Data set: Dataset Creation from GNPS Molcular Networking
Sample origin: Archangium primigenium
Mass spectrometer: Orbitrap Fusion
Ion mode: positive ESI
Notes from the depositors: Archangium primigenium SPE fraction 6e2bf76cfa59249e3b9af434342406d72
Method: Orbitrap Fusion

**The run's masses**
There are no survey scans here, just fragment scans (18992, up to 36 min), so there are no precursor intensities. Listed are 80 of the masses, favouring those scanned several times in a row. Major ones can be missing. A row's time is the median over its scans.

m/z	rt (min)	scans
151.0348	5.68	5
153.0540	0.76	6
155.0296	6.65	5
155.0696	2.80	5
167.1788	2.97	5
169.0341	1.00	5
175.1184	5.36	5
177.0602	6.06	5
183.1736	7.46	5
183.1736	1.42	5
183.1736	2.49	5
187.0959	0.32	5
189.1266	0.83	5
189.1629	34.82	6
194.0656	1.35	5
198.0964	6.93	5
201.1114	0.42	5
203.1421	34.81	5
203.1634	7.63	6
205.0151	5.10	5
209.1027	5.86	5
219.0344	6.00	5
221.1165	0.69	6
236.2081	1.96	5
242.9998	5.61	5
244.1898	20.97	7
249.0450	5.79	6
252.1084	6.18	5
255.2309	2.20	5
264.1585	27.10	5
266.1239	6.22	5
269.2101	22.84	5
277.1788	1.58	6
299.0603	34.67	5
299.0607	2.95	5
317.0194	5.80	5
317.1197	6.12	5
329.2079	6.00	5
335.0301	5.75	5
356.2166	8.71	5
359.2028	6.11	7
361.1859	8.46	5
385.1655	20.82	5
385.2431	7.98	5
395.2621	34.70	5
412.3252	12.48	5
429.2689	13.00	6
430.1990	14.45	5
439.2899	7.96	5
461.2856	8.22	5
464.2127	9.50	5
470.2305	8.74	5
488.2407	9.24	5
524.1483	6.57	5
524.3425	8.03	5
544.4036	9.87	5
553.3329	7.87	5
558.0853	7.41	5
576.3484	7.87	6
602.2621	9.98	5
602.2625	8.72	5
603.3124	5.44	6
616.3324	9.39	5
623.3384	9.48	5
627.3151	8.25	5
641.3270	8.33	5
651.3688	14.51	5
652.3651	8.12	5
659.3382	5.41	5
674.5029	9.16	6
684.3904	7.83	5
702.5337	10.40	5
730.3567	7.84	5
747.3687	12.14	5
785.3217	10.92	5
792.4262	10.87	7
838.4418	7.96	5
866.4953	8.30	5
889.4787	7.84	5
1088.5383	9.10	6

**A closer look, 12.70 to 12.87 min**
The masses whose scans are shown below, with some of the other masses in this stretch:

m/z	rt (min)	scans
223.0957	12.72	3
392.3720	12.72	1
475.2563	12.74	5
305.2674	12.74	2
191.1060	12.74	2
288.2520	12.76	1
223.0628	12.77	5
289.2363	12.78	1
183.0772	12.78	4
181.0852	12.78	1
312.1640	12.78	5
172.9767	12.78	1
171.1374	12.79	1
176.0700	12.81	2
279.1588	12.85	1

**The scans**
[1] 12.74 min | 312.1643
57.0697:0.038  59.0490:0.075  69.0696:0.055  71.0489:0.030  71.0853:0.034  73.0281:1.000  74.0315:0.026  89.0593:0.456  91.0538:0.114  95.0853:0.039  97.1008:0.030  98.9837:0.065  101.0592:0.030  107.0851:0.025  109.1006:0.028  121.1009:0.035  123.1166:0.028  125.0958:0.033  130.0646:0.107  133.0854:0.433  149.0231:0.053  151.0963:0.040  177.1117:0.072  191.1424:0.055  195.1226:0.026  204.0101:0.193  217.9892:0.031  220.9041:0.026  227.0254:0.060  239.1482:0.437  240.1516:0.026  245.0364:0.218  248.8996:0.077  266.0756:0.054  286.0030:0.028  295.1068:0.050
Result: Likely formula C12H22O8 ([M+NH4]+, ion C12H26NO8+).
Peak assignments:
59.0490: C3H7O+
69.0696: C5H9+
73.0281: C3H5O2+
89.0593: C4H9O2+
91.0538: C7H7+
133.0854: C6H13O3+
149.0231: C8H5O3+
177.1117: C8H17O4+
239.1482: C10H23O6+ loss of C2H3NO2
Ranked candidates for C12H22O8 [M+NH4]+:
O=COCCOCCOCCOCCOCCOC=O (in silico) 14%
O=C(O)CCOCCOCCOCCOCCC(=O)O 7%
none of these 79%

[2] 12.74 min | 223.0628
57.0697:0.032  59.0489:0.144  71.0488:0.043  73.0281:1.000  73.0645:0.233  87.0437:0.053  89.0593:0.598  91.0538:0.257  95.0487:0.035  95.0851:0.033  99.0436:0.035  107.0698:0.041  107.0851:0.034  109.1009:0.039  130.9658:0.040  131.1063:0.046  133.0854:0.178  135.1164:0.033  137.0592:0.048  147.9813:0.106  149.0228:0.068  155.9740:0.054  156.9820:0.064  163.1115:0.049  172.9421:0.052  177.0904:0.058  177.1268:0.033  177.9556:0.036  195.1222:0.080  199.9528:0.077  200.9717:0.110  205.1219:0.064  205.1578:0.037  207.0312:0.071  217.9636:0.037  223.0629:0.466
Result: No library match. Formula: undetermined. By mass alone: 133.0854 C6H13O3+, 91.0538 C7H7+, 89.0593 C4H9O2+, 87.0437 C4H7O2+, 73.0645 C4H9O+, 73.0281 C3H5O2+, 59.0489 C3H7O+.

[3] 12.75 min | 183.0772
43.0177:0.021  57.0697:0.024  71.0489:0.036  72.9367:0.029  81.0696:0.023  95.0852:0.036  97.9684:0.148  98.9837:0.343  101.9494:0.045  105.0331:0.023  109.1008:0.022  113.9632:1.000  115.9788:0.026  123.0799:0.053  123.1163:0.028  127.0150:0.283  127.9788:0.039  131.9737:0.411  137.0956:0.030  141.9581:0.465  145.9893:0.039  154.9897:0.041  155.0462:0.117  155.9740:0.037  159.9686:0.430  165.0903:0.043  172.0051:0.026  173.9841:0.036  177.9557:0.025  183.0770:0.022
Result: Tentative composition C6H16O4P+. Much of the strong signal is not assigned to this ion.

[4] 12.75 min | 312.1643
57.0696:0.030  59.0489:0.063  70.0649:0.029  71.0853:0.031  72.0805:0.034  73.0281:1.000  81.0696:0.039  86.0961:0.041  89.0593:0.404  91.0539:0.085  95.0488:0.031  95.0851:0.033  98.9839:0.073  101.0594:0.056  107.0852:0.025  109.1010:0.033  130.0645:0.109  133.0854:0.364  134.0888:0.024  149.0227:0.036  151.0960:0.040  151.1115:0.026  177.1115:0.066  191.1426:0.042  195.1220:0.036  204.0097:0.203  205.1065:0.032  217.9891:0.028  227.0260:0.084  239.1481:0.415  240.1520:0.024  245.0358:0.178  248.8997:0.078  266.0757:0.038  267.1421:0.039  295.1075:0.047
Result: Likely formula C12H22O8 ([M+NH4]+, ion C12H26NO8+).
Peak assignments:
59.0489: C3H7O+
73.0281: C3H5O2+
89.0593: C4H9O2+
91.0539: C7H7+
101.0594: C5H9O2+
133.0854: C6H13O3+
151.0960: C6H15O4+
177.1115: C8H17O4+
239.1481: C10H23O6+ loss of C2H3NO2
Ranked candidates for C12H22O8 [M+NH4]+:
O=COCCOCCOCCOCCOCCOC=O (in silico) 14%
O=C(O)CCOCCOCCOCCOCCC(=O)O 7%
none of these 79%

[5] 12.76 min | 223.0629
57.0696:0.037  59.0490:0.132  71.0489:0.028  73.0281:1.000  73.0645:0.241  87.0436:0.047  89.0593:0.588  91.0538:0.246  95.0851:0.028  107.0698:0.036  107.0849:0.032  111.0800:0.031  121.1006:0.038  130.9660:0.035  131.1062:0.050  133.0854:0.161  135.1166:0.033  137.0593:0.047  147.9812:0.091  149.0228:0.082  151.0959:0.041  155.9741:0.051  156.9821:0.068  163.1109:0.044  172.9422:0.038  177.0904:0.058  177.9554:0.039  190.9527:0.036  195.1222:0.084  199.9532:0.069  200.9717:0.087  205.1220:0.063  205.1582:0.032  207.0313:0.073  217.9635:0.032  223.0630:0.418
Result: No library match. Formula: undetermined. By mass alone: 133.0854 C6H13O3+, 91.0538 C7H7+, 89.0593 C4H9O2+, 73.0645 C4H9O+, 73.0281 C3H5O2+, 59.0490 C3H7O+.

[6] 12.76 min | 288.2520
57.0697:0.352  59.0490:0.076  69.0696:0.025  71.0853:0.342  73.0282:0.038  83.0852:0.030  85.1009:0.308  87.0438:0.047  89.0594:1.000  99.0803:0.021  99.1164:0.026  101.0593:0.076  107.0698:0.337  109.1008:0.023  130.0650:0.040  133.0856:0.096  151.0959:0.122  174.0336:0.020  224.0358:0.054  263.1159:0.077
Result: Composition C16H34NO3+; not identified further.
Peak assignments:
57.0697: C4H9+
59.0490: C3H7O+
71.0853: C5H11+
85.1009: C6H13+
87.0438: C4H7O2+
101.0593: C5H9O2+
107.0698: C4H11O3+

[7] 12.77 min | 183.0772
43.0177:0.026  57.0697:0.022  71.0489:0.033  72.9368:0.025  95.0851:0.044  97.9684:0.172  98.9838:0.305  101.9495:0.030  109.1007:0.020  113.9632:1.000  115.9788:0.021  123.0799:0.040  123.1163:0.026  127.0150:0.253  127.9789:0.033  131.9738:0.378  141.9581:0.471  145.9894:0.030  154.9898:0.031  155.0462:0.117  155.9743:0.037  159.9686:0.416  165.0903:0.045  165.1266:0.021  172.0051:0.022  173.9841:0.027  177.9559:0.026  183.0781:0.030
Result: Tentative composition C6H16O4P+. Much of the strong signal is not assigned to this ion.

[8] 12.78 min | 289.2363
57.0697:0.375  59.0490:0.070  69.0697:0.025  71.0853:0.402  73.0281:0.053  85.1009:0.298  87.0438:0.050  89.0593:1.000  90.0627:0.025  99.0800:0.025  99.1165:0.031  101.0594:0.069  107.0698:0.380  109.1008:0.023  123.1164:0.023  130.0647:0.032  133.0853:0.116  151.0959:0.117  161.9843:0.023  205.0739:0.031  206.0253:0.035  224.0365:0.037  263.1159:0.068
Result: Likely formula C16H32O4 ([M+H]+, ion C16H33O4+). Likely class: Organooxygen compounds.
Peak assignments:
57.0697: C4H9+
59.0490: C3H7O+
71.0853: C5H11+
73.0281: C3H5O2+
85.1009: C6H13+
87.0438: C4H7O2+
101.0594: C5H9O2+
107.0698: C4H11O3+
151.0959: C6H15O4+
Ranked candidates:
CCCCCCCCOCCOCCOCCOCCO as [M+H-H2O]+ 17%
CCCCCCCCC=COCCOCCOCCO as [M+H]+ (in silico) 12%
none of these 71%

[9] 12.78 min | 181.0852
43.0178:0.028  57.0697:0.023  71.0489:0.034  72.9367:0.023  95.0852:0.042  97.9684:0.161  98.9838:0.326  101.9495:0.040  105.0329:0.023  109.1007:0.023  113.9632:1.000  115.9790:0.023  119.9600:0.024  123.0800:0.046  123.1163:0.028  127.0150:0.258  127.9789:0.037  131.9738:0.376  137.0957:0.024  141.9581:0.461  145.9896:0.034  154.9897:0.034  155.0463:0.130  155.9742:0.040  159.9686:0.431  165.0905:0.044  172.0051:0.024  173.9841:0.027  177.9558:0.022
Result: Composition C10H13O3+; not identified further. This scan alone may not settle the call. Much of the strong signal is not assigned to this ion.

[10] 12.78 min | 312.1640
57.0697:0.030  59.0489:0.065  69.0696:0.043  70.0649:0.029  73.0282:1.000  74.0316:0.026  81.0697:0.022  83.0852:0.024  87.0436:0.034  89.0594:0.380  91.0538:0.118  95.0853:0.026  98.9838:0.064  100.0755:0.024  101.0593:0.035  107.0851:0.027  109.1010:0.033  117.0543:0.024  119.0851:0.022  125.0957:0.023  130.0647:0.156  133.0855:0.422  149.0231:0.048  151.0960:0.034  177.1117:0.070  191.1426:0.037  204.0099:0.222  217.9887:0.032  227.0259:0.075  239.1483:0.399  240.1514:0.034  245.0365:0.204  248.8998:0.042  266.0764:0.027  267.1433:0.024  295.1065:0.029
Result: Likely formula C12H22O8 ([M+NH4]+, ion C12H26NO8+).
Peak assignments:
59.0489: C3H7O+
69.0696: C5H9+
73.0282: C3H5O2+
89.0594: C4H9O2+
91.0538: C7H7+
133.0855: C6H13O3+
149.0231: C8H5O3+
177.1117: C8H17O4+
239.1483: C10H23O6+ loss of C2H3NO2
Ranked candidates for C12H22O8 [M+NH4]+:
O=COCCOCCOCCOCCOCCOC=O (in silico) 14%
O=C(O)CCOCCOCCOCCOCCC(=O)O 7%
none of these 79%

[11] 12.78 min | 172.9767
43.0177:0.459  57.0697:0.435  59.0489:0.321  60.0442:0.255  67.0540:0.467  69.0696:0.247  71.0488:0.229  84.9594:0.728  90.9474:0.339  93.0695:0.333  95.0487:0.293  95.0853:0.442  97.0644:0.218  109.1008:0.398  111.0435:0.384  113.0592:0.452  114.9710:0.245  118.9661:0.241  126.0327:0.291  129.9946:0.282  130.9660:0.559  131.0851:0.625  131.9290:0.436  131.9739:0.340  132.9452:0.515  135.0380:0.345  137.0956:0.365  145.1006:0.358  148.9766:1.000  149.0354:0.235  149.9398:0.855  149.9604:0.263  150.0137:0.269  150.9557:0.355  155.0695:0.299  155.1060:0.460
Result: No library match. Formula: undetermined. Neutral losses: C2H2O to 130.9660.

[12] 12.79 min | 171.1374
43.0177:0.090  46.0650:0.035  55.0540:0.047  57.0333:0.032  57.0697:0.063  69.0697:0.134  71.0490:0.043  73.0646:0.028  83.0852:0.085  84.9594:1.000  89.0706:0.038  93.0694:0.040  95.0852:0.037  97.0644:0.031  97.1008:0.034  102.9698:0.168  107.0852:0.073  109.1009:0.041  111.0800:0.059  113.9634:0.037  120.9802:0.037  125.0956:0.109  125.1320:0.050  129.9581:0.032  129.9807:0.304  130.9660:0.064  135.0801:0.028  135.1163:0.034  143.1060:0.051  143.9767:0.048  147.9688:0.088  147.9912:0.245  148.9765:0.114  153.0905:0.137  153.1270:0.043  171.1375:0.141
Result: Likely formula C10H18O2 ([M+H]+, ion C10H19O2+). Much of the strong signal is not assigned to this ion.

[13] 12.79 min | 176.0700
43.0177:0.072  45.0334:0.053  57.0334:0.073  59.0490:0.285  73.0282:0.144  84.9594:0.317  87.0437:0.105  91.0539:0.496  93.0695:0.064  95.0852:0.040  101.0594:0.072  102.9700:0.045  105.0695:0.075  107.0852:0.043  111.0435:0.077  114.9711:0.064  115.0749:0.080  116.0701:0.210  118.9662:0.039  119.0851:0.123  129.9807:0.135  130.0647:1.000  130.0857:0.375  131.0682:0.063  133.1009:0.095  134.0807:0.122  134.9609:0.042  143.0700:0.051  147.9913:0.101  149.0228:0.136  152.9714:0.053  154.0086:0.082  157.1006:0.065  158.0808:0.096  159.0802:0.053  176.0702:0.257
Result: Likely formula C10H9NO2 ([M+H]+, ion C10H10NO2+).

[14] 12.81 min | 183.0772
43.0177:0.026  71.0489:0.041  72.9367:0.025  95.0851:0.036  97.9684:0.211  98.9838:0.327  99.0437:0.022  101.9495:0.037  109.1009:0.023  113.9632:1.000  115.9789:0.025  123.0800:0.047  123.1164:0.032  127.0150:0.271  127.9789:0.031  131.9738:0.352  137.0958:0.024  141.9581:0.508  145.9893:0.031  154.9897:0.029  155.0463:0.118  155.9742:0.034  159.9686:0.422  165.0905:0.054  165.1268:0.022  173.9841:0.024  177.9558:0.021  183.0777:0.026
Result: Tentative composition C6H16O4P+. Much of the strong signal is not assigned to this ion.

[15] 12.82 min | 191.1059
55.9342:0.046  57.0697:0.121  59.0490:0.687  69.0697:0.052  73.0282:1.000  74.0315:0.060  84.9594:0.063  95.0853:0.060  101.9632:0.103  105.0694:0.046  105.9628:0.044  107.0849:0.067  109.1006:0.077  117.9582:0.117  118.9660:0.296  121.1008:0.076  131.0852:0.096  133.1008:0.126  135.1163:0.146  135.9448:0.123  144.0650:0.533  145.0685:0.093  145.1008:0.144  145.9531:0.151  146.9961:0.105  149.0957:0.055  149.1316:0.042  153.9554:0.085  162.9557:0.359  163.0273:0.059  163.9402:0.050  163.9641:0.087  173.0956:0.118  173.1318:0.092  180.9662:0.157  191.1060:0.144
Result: Composition C12H15O2+; not identified further.
Peak assignments:
57.0697: C4H9+
59.0490: C3H7O+
69.0697: C5H9+
73.0282: C3H5O2+
95.0853: C7H11+ loss of C5H4O2
105.0694: C8H9+ loss of C4H6O2
107.0849: C8H11+ loss of C4H4O2
109.1006: C8H13+ loss of C4H2O2
121.1008: C9H13+ loss of C3H2O2
131.0852: C10H11+ loss of C2H4O2
133.1008: C10H13+ loss of C2H2O2
135.1163: C10H15+ loss of C2O2
145.1008: C11H13+ loss of CH2O2
149.0957: C10H13O+ loss of C2H2O
173.0956: C12H13O+ loss of H2O
191.1060: C12H15O2+ precursor

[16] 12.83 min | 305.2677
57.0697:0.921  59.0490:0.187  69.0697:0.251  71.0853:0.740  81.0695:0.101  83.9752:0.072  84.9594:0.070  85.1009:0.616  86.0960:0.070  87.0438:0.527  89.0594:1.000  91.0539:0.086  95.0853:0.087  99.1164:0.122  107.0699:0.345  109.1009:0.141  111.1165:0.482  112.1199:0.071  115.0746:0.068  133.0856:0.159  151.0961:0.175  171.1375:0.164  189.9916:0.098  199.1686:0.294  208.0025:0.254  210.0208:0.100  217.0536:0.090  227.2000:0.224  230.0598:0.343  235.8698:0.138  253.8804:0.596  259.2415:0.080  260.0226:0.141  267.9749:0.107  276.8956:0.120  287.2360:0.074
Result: Likely formula C17H36O4 ([M+H]+, ion C17H37O4+). Likely class: Organooxygen compounds.
Peak assignments:
57.0697: C4H9+
59.0490: C3H7O+
69.0697: C5H9+
71.0853: C5H11+
81.0695: C6H9+
85.1009: C6H13+
87.0438: C4H7O2+
91.0539: C7H7+
95.0853: C7H11+
99.1164: C7H15+
107.0699: C4H11O3+
109.1009: C8H13+
111.1165: C8H15+
115.0746: C6H11O2+
151.0961: C6H15O4+
227.2000: C14H27O2+
Ranked candidates for C17H36O4 [M+H]+:
2-[2-(2-undecoxyethoxy)ethoxy]ethanol, CCCCCCCCCCCOCCOCCOCCO 16%
none of these 84%

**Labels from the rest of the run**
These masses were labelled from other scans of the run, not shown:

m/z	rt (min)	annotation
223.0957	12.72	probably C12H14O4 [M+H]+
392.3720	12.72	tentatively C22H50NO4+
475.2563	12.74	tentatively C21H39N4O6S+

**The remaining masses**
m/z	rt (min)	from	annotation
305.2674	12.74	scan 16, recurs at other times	probably C17H36O4 [M+H]+ (perhaps background, or a peak's tail)
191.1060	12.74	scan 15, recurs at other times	C12H15O2+ (perhaps background, or a peak's tail)
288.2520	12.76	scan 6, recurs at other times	C16H34NO3+ (perhaps background, or a peak's tail)
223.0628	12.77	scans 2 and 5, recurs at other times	unknown (perhaps background, or a peak's tail)
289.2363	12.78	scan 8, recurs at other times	probably C16H32O4 [M+H]+ (perhaps background, or a peak's tail)
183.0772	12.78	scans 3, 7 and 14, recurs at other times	tentatively C6H16O4P+ (the spectrum may be mixed) (perhaps background, or a peak's tail)
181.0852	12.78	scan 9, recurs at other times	probably C10H13O3+ (the spectrum may be mixed) (perhaps background, or a peak's tail)
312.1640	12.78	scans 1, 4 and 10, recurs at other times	probably C12H22O8 [M+NH4]+ (perhaps background, or a peak's tail)
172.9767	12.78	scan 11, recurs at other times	unknown (perhaps background, or a peak's tail)
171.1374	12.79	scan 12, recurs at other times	probably C10H18O2 [M+H]+ (the spectrum may be mixed) (perhaps background, or a peak's tail)
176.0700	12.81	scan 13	probably C10H9NO2 [M+H]+
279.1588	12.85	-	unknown